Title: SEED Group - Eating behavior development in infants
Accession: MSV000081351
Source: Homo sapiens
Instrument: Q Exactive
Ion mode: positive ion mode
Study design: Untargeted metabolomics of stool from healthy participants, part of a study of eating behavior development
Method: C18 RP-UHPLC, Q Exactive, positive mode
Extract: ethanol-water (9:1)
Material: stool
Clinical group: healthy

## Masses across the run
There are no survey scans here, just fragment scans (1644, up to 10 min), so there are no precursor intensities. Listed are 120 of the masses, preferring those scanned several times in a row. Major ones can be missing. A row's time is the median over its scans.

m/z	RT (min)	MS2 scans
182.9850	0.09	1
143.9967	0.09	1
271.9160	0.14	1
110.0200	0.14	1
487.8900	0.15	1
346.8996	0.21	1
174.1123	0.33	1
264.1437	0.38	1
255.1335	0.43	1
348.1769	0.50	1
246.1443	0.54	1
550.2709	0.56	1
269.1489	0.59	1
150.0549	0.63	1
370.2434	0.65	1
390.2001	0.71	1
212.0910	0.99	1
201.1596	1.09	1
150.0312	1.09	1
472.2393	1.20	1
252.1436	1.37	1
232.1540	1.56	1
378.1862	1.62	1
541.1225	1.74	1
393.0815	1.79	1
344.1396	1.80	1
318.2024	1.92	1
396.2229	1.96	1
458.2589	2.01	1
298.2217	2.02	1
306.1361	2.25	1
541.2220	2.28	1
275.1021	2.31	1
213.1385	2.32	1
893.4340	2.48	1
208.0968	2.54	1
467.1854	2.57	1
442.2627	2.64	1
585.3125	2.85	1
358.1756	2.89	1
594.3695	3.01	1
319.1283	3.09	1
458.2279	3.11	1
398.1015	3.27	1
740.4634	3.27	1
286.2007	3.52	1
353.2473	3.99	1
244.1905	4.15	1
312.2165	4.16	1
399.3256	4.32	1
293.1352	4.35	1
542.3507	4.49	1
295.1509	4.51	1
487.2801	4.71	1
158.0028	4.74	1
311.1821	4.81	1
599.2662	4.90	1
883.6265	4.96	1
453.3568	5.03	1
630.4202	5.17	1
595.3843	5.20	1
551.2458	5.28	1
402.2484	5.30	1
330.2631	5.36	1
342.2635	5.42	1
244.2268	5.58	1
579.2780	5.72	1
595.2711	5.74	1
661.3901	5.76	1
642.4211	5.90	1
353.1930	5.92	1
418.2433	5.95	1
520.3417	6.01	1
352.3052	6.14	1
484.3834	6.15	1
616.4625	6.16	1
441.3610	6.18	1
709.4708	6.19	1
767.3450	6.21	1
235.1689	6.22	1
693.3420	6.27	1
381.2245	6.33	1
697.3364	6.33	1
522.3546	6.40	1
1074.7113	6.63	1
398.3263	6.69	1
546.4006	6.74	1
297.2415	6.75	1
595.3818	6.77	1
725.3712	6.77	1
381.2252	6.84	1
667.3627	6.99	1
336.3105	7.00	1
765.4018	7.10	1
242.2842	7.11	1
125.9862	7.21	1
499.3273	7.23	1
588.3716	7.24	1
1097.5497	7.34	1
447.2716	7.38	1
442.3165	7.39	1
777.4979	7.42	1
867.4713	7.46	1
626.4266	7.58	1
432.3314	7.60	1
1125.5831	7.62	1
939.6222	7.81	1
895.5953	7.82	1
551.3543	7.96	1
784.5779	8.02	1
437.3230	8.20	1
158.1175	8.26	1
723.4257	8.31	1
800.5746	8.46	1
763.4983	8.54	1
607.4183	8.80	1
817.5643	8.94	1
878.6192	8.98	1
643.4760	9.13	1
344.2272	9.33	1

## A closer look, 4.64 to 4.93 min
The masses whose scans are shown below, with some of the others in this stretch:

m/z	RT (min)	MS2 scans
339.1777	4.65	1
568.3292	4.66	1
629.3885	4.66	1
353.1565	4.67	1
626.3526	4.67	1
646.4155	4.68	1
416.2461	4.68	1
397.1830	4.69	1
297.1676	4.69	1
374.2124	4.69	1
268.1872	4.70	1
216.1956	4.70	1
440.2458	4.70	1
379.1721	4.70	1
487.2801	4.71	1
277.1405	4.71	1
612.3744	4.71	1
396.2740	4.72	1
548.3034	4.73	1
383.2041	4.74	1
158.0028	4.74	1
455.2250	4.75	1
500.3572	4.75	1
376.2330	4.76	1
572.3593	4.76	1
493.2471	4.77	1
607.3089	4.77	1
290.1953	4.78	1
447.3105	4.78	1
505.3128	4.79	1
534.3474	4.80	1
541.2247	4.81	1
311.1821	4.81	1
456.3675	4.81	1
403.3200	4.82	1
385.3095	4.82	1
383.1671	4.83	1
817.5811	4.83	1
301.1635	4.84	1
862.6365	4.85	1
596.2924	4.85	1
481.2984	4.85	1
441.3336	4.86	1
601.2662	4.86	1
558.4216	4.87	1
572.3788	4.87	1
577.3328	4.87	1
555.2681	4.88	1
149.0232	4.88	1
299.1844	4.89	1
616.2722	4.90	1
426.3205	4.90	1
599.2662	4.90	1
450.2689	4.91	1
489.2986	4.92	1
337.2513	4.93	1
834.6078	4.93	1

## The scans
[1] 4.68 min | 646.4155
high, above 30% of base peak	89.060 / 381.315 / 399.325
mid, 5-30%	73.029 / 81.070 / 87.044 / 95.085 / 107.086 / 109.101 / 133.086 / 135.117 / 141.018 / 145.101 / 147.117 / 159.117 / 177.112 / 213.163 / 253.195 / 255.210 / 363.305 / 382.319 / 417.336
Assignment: Likely formula C33H56O11 ([M+NH4]+, ion C33H60NO11+). Confidence 0.94.
Peak formulas, by exact mass: 73.029 = C3H5O2+ | 81.070 = C6H9+ | 87.044 = C4H7O2+ | 89.060 = C4H9O2+ | 95.085 = C7H11+ | 107.086 = C8H11+ | 109.101 = C8H13+ | 135.117 = C10H15+ | 141.018 = C6H5O4+ | 145.101 = C11H13+ | 147.117 = C11H15+ | 159.117 = C12H15+ | 177.112 = C8H17O4+ | 213.163 = C16H21+ | 253.195 = C19H25+ | 255.210 = C19H27+ | 417.336 = C27H45O3+

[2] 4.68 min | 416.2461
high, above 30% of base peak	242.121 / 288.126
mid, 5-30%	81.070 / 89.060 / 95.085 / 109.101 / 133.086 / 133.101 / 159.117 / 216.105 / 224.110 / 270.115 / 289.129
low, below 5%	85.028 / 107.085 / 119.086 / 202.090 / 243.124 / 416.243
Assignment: Tentative composition C21H38NO5S+. A better scan would help confirm this. Confidence 0.74.
Peak formulas, by exact mass: 81.070 = C6H9+ | 85.028 = C4H5O2+ | 95.085 = C7H11+ | 107.085 = C8H11+ | 109.101 = C8H13+ | 119.086 = C9H11+ | 159.117 = C12H15+ | 202.090 = C9H16NO2S+ | 216.105 = C10H18NO2S+ | 224.110 = C12H18NOS+ | 242.121 = C12H20NO2S+ | 270.115 = C13H20NO3S+ | 288.126 = C13H22NO4S+ | 416.243 = precursor

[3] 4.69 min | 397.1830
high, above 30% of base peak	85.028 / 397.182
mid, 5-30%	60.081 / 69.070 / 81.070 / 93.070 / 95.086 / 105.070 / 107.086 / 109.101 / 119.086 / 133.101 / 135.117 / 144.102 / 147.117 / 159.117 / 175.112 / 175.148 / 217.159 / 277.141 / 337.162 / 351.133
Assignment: Likely formula C18H30O8 ([M+Na]+, ion C18H30NaO8+). Confidence 0.98.
Peak formulas, by exact mass: 69.070 = C5H9+ | 81.070 = C6H9+ | 85.028 = C4H5O2+ | 93.070 = C7H9+ | 95.086 = C7H11+ | 105.070 = C8H9+ | 107.086 = C8H11+ | 109.101 = C8H13+ | 119.086 = C9H11+ | 135.117 = C10H15+ | 147.117 = C11H15+ | 159.117 = C12H15+ | 175.112 = C12H15O+ | 175.148 = C13H19+ | 217.159 = C15H21O+ | 277.141 = C14H22NaO4+ | 337.162 = C16H26NaO6+ (loss of C2H4O2) | 397.182 = precursor

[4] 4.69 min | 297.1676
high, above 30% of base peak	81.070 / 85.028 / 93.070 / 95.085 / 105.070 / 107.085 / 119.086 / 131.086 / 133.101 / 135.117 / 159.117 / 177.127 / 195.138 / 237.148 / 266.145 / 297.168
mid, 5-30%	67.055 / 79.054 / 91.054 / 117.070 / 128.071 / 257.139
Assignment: Fragments with one fitting formula: 159.117 C12H15+, 135.117 C10H15+, 131.086 C10H11+, 119.086 C9H11+, 117.070 C9H9+, 107.085 C8H11+, 105.070 C8H9+, 95.085 C7H11+, 93.070 C7H9+, 91.054 C7H7+, 85.028 C4H5O2+, 81.070 C6H9+, 79.054 C6H7+, 67.055 C5H7+. Commonly read as 91.054 (benzyl or tropylium), though other structures fit. Formula: undetermined. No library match.

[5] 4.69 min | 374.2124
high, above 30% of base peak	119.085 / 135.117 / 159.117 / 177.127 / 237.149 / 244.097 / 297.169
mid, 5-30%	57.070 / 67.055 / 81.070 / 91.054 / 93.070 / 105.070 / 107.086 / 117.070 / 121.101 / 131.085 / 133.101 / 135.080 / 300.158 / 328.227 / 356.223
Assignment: Fragments with one fitting formula: 159.117 C12H15+, 135.117 C10H15+, 135.080 C9H11O+, 131.085 C10H11+, 121.101 C9H13+, 119.085 C9H11+, 117.070 C9H9+, 107.086 C8H11+, 105.070 C8H9+, 93.070 C7H9+, 91.054 C7H7+, 81.070 C6H9+, 67.055 C5H7+, 57.070 C4H9+. Formula: undetermined. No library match.

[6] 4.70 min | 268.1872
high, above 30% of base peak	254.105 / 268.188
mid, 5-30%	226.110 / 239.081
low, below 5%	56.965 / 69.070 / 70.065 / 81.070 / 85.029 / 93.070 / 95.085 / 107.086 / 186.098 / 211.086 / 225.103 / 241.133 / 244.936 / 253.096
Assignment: Tentative composition C13H27NNaO3+. Another ion of the same compound would help confirm this.

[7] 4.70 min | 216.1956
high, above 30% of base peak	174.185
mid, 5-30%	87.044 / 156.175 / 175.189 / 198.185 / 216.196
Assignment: Composition C12H26NO2+; not identified further. Confidence 1.00.
Peak formulas, by exact mass: 87.044 = C4H7O2+ | 156.175 = C10H22N+ (loss of C2H4O2) | 174.185 = C10H24NO+ (loss of C2H2O) | 198.185 = C12H24NO+ (loss of H2O) | 216.196 = precursor

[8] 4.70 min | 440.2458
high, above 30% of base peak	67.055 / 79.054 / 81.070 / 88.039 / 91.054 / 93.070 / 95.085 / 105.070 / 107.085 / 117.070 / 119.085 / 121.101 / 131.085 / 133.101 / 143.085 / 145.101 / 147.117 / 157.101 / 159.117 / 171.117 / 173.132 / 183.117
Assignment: [M+H]+ of C23H37NO5S; a weak lead is LTE4, CCCCCC=CCC=CC=CC=CC(SCC(N)C(=O)O)C(O)CCCC(=O)O or something close to it. Confidence 0.59.
Peak formulas, by exact mass: 67.055 = C5H7+ | 79.054 = C6H7+ | 81.070 = C6H9+ | 88.039 = C3H6NO2+ | 91.054 = C7H7+ | 93.070 = C7H9+ | 95.085 = C7H11+ | 105.070 = C8H9+ | 107.085 = C8H11+ | 117.070 = C9H9+ | 119.085 = C9H11+ | 121.101 = C9H13+ | 131.085 = C10H11+ | 143.085 = C11H11+ | 145.101 = C11H13+ | 147.117 = C11H15+ | 157.101 = C12H13+ | 159.117 = C12H15+ | 171.117 = C13H15+ | 173.132 = C13H17+ | 183.117 = C14H15+

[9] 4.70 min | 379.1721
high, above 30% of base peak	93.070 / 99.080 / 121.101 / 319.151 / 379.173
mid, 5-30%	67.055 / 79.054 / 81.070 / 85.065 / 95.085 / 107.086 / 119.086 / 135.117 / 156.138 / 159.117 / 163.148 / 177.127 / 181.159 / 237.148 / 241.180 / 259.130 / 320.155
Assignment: Likely formula C18H28O7 ([M+Na]+, ion C18H28NaO7+). Confidence 0.96.
Peak formulas, by exact mass: 67.055 = C5H7+ | 79.054 = C6H7+ | 81.070 = C6H9+ | 85.065 = C5H9O+ | 93.070 = C7H9+ | 95.085 = C7H11+ | 99.080 = C6H11O+ | 107.086 = C8H11+ | 119.086 = C9H11+ | 121.101 = C9H13+ | 135.117 = C10H15+ | 159.117 = C12H15+ | 163.148 = C12H19+ | 177.127 = C12H17O+ | 181.159 = C12H21O+ | 237.148 = C14H21O3+ | 241.180 = C14H25O3+ | 259.130 = C14H20NaO3+ | 319.151 = C16H24NaO5+ (loss of C2H4O2) | 379.173 = precursor

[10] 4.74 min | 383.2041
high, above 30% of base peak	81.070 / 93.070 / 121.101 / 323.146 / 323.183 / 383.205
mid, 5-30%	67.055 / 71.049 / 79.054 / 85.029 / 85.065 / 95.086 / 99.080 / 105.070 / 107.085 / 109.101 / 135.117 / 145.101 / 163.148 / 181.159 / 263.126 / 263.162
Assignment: Likely formula C18H32O7 ([M+Na]+, ion C18H32NaO7+). Confidence 0.95.
Peak formulas, by exact mass: 67.055 = C5H7+ | 71.049 = C4H7O+ | 79.054 = C6H7+ | 81.070 = C6H9+ | 85.029 = C4H5O2+ | 85.065 = C5H9O+ | 93.070 = C7H9+ | 95.086 = C7H11+ | 99.080 = C6H11O+ | 105.070 = C8H9+ | 107.085 = C8H11+ | 109.101 = C8H13+ | 121.101 = C9H13+ | 135.117 = C10H15+ | 145.101 = C11H13+ | 163.148 = C12H19+ | 181.159 = C12H21O+ | 263.126 = C13H20NaO4+ | 263.162 = C14H24NaO3+ | 323.146 = C15H24NaO6+ (loss of C3H8O) | 323.183 = C16H28NaO5+ (loss of C2H4O2) | 383.205 = precursor

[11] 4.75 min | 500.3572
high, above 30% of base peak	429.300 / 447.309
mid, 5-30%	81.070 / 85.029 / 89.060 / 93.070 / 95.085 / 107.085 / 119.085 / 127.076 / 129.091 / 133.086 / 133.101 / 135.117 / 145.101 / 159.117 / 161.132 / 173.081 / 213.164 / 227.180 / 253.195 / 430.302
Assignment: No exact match. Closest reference: trihydroxycholestanoic acid, CC(CCCC(C)C1CCC2C3C(O)CC4CC(O)CCC4(C)C3CC(O)C12C)C(=O)O ([M+NH4]+ 468.3684), shifted by +31.9898 (+O2). So [M+NH4]+ of C27H46O7. Reads as two more oxygens. The link is tentative.
Peak formulas, by exact mass: 81.070 = C6H9+ | 93.070 = C7H9+ | 95.085 = C7H11+ | 107.085 = C8H11+ | 119.085 = C9H11+ | 127.076 = C7H11O2+ | 129.091 = C7H13O2+ | 135.117 = C10H15+ | 145.101 = C11H13+ | 159.117 = C12H15+ | 161.132 = C12H17+ | 213.164 = C16H21+ | 227.180 = C17H23+ | 253.195 = C19H25+ | 429.300 = C27H41O4+ | 447.309 = C27H43O5+ (loss of 2 H2O + NH3)

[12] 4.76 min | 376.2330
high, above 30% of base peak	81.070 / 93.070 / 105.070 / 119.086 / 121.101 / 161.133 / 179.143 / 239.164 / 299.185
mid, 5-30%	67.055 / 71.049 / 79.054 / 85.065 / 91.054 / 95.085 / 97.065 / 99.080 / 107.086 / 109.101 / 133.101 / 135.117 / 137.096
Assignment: Likely formula C18H30O7 ([M+NH4]+, ion C18H34NO7+). Confidence 0.98.
Peak formulas, by exact mass: 67.055 = C5H7+ | 71.049 = C4H7O+ | 79.054 = C6H7+ | 81.070 = C6H9+ | 85.065 = C5H9O+ | 91.054 = C7H7+ | 93.070 = C7H9+ | 95.085 = C7H11+ | 97.065 = C6H9O+ | 99.080 = C6H11O+ | 105.070 = C8H9+ | 107.086 = C8H11+ | 109.101 = C8H13+ | 119.086 = C9H11+ | 121.101 = C9H13+ | 135.117 = C10H15+ | 137.096 = C9H13O+ | 161.133 = C12H17+ | 179.143 = C12H19O+ | 239.164 = C14H23O3+ | 299.185 = C16H27O5+ (loss of C2H7NO2)

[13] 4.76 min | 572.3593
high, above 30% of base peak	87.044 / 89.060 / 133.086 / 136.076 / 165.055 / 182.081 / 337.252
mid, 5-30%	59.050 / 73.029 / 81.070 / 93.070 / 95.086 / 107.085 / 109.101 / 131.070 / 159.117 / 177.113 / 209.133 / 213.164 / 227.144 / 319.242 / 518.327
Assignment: [M+H]+ of C33H49NO7: Tyr-CA, CC(CCC(=O)NC(Cc1ccc(O)cc1)C(=O)O)C1CCC2C3C(O)CC4CC(O)CCC4(C)C3CC(O)C12C, or an isomer much like it. Confidence 0.91.
Peak formulas, by exact mass: 59.050 = C3H7O+ | 73.029 = C3H5O2+ | 81.070 = C6H9+ | 87.044 = C4H7O2+ | 93.070 = C7H9+ | 95.086 = C7H11+ | 107.085 = C8H11+ | 109.101 = C8H13+ | 131.070 = C6H11O3+ | 136.076 = C8H10NO+ | 159.117 = C12H15+ | 165.055 = C9H9O3+ | 182.081 = C9H12NO3+ | 209.133 = C16H17+ | 213.164 = C16H21+ | 227.144 = C16H19O+ | 319.242 = C24H31+ | 337.252 = C24H33O+ | 518.327 = C33H44NO4+ (loss of 3 H2O)
Possible structures for C33H49NO7 [M+H]+ (probability): Tyr-CA, CC(CCC(=O)NC(Cc1ccc(O)cc1)C(=O)O)C1CCC2C3C(O)CC4CC(O)CCC4(C)C3CC(O)C12C: 0.14 | something else: 0.86

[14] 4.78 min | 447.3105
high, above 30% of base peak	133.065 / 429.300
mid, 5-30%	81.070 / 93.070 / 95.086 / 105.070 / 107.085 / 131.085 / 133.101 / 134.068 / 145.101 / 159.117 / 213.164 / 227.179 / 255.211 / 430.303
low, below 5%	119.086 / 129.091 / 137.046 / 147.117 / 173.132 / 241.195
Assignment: Elutes with scan 11, and the two masses fit one molecule, C27H46O7, as [M+NH4]+ there and [M+H-2H2O]+ here. That would make the ion C27H43O5+.
Peak formulas, by exact mass: 81.070 = C6H9+ | 93.070 = C7H9+ | 95.086 = C7H11+ | 105.070 = C8H9+ | 107.085 = C8H11+ | 119.086 = C9H11+ | 129.091 = C7H13O2+ | 131.085 = C10H11+ | 133.065 = C9H9O+ | 145.101 = C11H13+ | 147.117 = C11H15+ | 159.117 = C12H15+ | 173.132 = C13H17+ | 213.164 = C16H21+ | 227.179 = C17H23+ | 241.195 = C18H25+ | 255.211 = C19H27+ | 429.300 = C27H41O4+ (loss of H2O)

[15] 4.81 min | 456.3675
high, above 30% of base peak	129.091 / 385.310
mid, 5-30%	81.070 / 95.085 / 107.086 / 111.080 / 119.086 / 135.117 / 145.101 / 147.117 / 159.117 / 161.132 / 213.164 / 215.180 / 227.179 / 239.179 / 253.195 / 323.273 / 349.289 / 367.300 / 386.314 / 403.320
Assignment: [M+NH4]+ of C26H46O5; a weak lead is CC(O)C(O)CCC(C)C1CCC2C3C(O)CC4CC(O)CCC4(C)C3CC(O)C12C or something close to it. Confidence 0.52.
Peak formulas, by exact mass: 81.070 = C6H9+ | 95.085 = C7H11+ | 107.086 = C8H11+ | 111.080 = C7H11O+ | 119.086 = C9H11+ | 129.091 = C7H13O2+ | 135.117 = C10H15+ | 145.101 = C11H13+ | 147.117 = C11H15+ | 159.117 = C12H15+ | 161.132 = C12H17+ | 213.164 = C16H21+ | 215.180 = C16H23+ | 227.179 = C17H23+ | 239.179 = C18H23+ | 323.273 = C24H35+ | 367.300 = C26H39O+ | 385.310 = C26H41O2+ | 403.320 = C26H43O3+ (loss of 2 H2O + NH3)
Possible structures for C26H46O5 [M+NH4]+ (probability): CC(O)C(O)CCC(C)C1CCC2C3C(O)CC4CC(O)CCC4(C)C3CC(O)C12C: 0.22 | CC(CCC(O)CCO)C1CCC2C3C(O)CC4CC(O)CCC4(C)C3CC(O)C12C: 0.13 | something else: 0.65

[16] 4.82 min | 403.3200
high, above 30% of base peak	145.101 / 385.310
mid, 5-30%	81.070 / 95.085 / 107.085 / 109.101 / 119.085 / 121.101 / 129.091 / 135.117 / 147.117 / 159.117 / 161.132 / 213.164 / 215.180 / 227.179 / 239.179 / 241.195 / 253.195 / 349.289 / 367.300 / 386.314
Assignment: Appears at about the same time as scan 15, and together they fit one molecule, C26H46O5, as [M+NH4]+ there and [M+H-2H2O]+ here. So this ion is probably C26H43O3+.
Peak formulas, by exact mass: 81.070 = C6H9+ | 95.085 = C7H11+ | 107.085 = C8H11+ | 109.101 = C8H13+ | 119.085 = C9H11+ | 121.101 = C9H13+ | 129.091 = C7H13O2+ | 135.117 = C10H15+ | 145.101 = C11H13+ | 147.117 = C11H15+ | 159.117 = C12H15+ | 161.132 = C12H17+ | 213.164 = C16H21+ | 215.180 = C16H23+ | 227.179 = C17H23+ | 241.195 = C18H25+ | 349.289 = C26H37+ (loss of 3 H2O) | 367.300 = C26H39O+ (loss of 2 H2O) | 385.310 = C26H41O2+ (loss of H2O)

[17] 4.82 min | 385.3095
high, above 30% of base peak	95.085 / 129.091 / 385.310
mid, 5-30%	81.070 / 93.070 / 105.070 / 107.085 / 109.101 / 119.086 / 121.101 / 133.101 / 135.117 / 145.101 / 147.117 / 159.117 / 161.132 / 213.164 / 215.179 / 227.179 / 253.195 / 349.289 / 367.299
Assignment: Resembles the [M+H-H2O]+ spectrum of 24-oxocholesterol (LMST01010133) (CC(C)C(=O)CCC(C)C1CCC2C3CC=C4CC(O)CCC4(C)C3CCC12C, m/z 383.3308); the precursor differs by +O -CH2. That gives C26H41O2+. The formula is firmer than the structure.
Peak formulas, by exact mass: 81.070 = C6H9+ | 93.070 = C7H9+ | 95.085 = C7H11+ | 105.070 = C8H9+ | 107.085 = C8H11+ | 109.101 = C8H13+ | 119.086 = C9H11+ | 121.101 = C9H13+ | 129.091 = C7H13O2+ | 135.117 = C10H15+ | 145.101 = C11H13+ | 147.117 = C11H15+ | 159.117 = C12H15+ | 161.132 = C12H17+ | 213.164 = C16H21+ | 215.179 = C16H23+ | 253.195 = C19H25+ | 367.299 = C26H39O+ (loss of H2O) | 385.310 = precursor

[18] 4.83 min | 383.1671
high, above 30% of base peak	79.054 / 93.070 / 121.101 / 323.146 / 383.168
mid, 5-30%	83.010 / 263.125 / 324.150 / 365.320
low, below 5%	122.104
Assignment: Likely formula C17H28O8 ([M+Na]+, ion C17H28NaO8+). Confidence 0.94.
Peak formulas, by exact mass: 79.054 = C6H7+ | 83.010 = C2H4NaO2+ | 93.070 = C7H9+ | 121.101 = C9H13+ | 263.125 = C13H20NaO4+ | 323.146 = C15H24NaO6+ (loss of C2H4O2) | 383.168 = precursor
Possible structures for C17H28O8 [M+Na]+ (probability): 4,6,8-triacetyloxynonan-2-yl acetate, CC(=O)OC(C)CC(CC(CC(C)OC(C)=O)OC(C)=O)OC(C)=O: 0.06 | [(2R,3R,4R,5S)-3,4,5-triacetyloxynonan-2-yl] acetate, CCCCC(OC(C)=O)C(OC(C)=O)C(OC(C)=O)C(C)OC(C)=O: 0.04 | something else: 0.90

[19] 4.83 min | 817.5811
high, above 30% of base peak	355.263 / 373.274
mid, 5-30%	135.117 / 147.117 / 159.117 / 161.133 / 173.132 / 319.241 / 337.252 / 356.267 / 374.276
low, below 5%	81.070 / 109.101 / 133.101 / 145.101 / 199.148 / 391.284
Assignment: Composition C48H81O10+; not identified further. Confidence 1.00. Class: Steroids and steroid derivatives.
Peak formulas, by exact mass: 81.070 = C6H9+ | 109.101 = C8H13+ | 135.117 = C10H15+ | 145.101 = C11H13+ | 147.117 = C11H15+ | 159.117 = C12H15+ | 161.133 = C12H17+ | 173.132 = C13H17+ | 199.148 = C15H19+ | 319.241 = C24H31+ | 337.252 = C24H33O+ | 355.263 = C24H35O2+ | 373.274 = C24H37O3+ | 391.284 = C24H39O4+

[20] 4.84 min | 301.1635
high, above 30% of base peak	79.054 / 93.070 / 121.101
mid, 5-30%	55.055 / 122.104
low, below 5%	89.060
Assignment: Likely formula C15H24O6 ([M+H]+, ion C15H25O6+). Confidence 0.90.
Peak formulas, by exact mass: 55.055 = C4H7+ | 79.054 = C6H7+ | 89.060 = C4H9O2+ | 93.070 = C7H9+ | 121.101 = C9H13+

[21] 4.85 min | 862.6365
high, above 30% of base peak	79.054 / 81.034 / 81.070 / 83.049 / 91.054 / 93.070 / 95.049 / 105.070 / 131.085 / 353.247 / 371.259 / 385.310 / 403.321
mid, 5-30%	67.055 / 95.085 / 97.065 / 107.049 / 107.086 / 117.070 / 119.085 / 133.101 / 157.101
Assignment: Fragments with one fitting formula: 157.101 C12H13+, 131.085 C10H11+, 119.085 C9H11+, 117.070 C9H9+, 107.086 C8H11+, 107.049 C7H7O+, 105.070 C8H9+, 97.065 C6H9O+, 95.085 C7H11+, 95.049 C6H7O+, 93.070 C7H9+, 91.054 C7H7+, 83.049 C5H7O+, 81.070 C6H9+, 81.034 C5H5O+, 79.054 C6H7+, 67.055 C5H7+. Commonly read as 91.054 (benzyl or tropylium), though other structures fit. Formula: undetermined. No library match.

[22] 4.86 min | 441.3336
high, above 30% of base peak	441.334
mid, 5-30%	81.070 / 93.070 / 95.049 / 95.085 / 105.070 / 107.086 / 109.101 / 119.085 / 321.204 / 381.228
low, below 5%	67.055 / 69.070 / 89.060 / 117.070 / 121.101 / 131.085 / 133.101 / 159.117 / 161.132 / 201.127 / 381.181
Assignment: Fragments with one fitting formula: 161.132 C12H17+, 159.117 C12H15+, 131.085 C10H11+, 121.101 C9H13+, 119.085 C9H11+, 117.070 C9H9+, 109.101 C8H13+, 107.086 C8H11+, 105.070 C8H9+, 95.085 C7H11+, 95.049 C6H7O+, 93.070 C7H9+, 89.060 C4H9O2+, 81.070 C6H9+, 69.070 C5H9+, 67.055 C5H7+. Commonly read as 89.060 (polyethylene glycol unit), though other structures fit. Formula: undetermined. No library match.

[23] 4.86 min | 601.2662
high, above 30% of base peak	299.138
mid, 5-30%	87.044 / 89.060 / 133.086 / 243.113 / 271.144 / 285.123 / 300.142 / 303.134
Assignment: Composition C33H37N4O7+; not identified further. Confidence 0.95.
Peak formulas, by exact mass: 87.044 = C4H7O2+ | 243.113 = C14H15N2O2+ | 271.144 = C16H19N2O2+ | 285.123 = C16H17N2O3+ | 299.138 = C17H19N2O3+ | 303.134 = C16H19N2O4+

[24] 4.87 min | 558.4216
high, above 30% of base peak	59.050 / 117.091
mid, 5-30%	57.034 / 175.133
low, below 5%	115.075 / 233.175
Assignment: PPG (9), CC(O)COC(C)COC(C)COC(C)COC(C)COC(C)COC(C)COC(C)COC(C)CO; C27H56O10, [M+NH4]+. No standard was run. Confidence 0.97. Class: Organooxygen compounds.
Peak formulas, by exact mass: 57.034 = C3H5O+ | 59.050 = C3H7O+ | 115.075 = C6H11O2+ | 117.091 = C6H13O2+ | 175.133 = C9H19O3+ | 233.175 = C12H25O4+
Possible structures for C27H56O10 [M+NH4]+ (probability): PPG (9), CC(O)COC(C)COC(C)COC(C)COC(C)COC(C)COC(C)COC(C)COC(C)CO: 0.97 | something else: 0.03

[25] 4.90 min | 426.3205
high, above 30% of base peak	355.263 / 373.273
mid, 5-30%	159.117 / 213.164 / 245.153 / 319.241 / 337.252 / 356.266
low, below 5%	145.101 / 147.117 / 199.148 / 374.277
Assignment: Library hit: cholic acid; C24H40O5; [M+NH4]+; C(CC(C)C1CCC2C3C(O)CC4CC(O)CCC4(C)C3CC(O)C12C)C(=O)O.
Peak formulas, by exact mass: 145.101 = C11H13+ | 147.117 = C11H15+ | 159.117 = C12H15+ | 199.148 = C15H19+ | 213.164 = C16H21+ | 337.252 = C24H33O+ | 355.263 = C24H35O2+ | 373.273 = C24H37O3+ (loss of 2 H2O + NH3)

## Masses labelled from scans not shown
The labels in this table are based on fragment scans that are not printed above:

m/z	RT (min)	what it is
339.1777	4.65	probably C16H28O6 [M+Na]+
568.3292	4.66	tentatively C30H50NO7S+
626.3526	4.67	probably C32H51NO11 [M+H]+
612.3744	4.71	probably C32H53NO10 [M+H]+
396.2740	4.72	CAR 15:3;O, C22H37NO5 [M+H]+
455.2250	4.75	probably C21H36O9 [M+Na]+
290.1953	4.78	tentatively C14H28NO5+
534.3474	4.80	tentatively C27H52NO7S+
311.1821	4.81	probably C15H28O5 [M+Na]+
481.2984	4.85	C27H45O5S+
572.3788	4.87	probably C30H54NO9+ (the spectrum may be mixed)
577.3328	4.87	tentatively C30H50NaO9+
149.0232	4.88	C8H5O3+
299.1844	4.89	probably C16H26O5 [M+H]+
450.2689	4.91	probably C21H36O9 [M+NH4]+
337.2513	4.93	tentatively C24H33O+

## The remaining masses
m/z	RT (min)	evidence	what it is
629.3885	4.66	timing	probably [M+H]+ of the molecule that gives 646.4155 (C33H56O11)
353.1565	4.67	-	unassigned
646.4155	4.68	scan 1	probably C33H56O11 [M+NH4]+
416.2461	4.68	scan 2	tentatively C21H38NO5S+
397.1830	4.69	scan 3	probably C18H30O8 [M+Na]+
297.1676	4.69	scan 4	unassigned
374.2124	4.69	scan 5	unassigned
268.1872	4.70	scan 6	tentatively C13H27NNaO3+
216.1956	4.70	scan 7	C12H26NO2+
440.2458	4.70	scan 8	tentatively LTE4 or an isomer, C23H37NO5S [M+H]+
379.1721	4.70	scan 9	probably C18H28O7 [M+Na]+
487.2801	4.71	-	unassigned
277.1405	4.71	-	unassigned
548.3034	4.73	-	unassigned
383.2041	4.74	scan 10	probably C18H32O7 [M+Na]+
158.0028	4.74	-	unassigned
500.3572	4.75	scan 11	probably C27H46O7 [M+NH4]+
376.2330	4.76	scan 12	probably C18H30O7 [M+NH4]+
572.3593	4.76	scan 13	Tyr-CA or an isomer, C33H49NO7 [M+H]+
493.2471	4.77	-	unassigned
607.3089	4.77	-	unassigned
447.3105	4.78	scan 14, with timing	probably [M+H-2H2O]+ of the molecule that gives 500.3572 (C27H46O7)
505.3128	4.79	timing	probably [M+Na]+ of the molecule that gives 500.3572 (C27H46O7)
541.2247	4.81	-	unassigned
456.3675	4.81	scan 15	tentatively CC(O)C(O)CCC(C)C1CCC2C3C(O)CC4CC(O)CCC4(C)C3CC(O)C12C or an isomer, C26H46O5 [M+NH4]+
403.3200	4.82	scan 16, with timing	probably [M+H-2H2O]+ of the molecule that gives 456.3675 (C26H46O5)
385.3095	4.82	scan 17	C26H41O2+
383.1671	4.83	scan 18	probably C17H28O8 [M+Na]+
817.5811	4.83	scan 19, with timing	probably [2M+H]+ of the molecule that gives 426.3205 (putatively cholic acid)
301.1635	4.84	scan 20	probably C15H24O6 [M+H]+
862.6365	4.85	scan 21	unassigned
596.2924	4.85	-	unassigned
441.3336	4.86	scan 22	unassigned
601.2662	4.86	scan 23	C33H37N4O7+
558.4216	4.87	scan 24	PPG (9), C27H56O10 [M+NH4]+, usually a lab contaminant
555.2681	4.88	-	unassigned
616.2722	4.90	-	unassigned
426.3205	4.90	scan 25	putatively cholic acid, C24H40O5 [M+NH4]+
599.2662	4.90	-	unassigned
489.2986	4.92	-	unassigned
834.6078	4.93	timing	probably [2M+NH4]+ of the molecule that gives 426.3205 (putatively cholic acid)

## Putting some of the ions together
- At 4.68 min, 2 masses probably come from one molecule, C33H56O11: 646.4155 [M+NH4]+ and 629.3885 [M+H]+.
- At 4.75 min, 3 masses probably come from one molecule, C27H46O7: 500.3572 [M+NH4]+, 505.3128 [M+Na]+ and 447.3105 [M+H-2H2O]+.
- At 4.81 min, 2 masses probably come from one molecule, tentatively CC(O)C(O)CCC(C)C1CCC2C3C(O)CC4CC(O)CCC4(C)C3CC(O)C12C or an isomer (C26H46O5): 456.3675 [M+NH4]+ and 403.3200 [M+H-2H2O]+.
- At 4.90 min, 3 masses probably come from one molecule, putatively cholic acid (C24H40O5): 426.3205 [M+NH4]+, 817.5811 [2M+H]+ and 834.6078 [2M+NH4]+.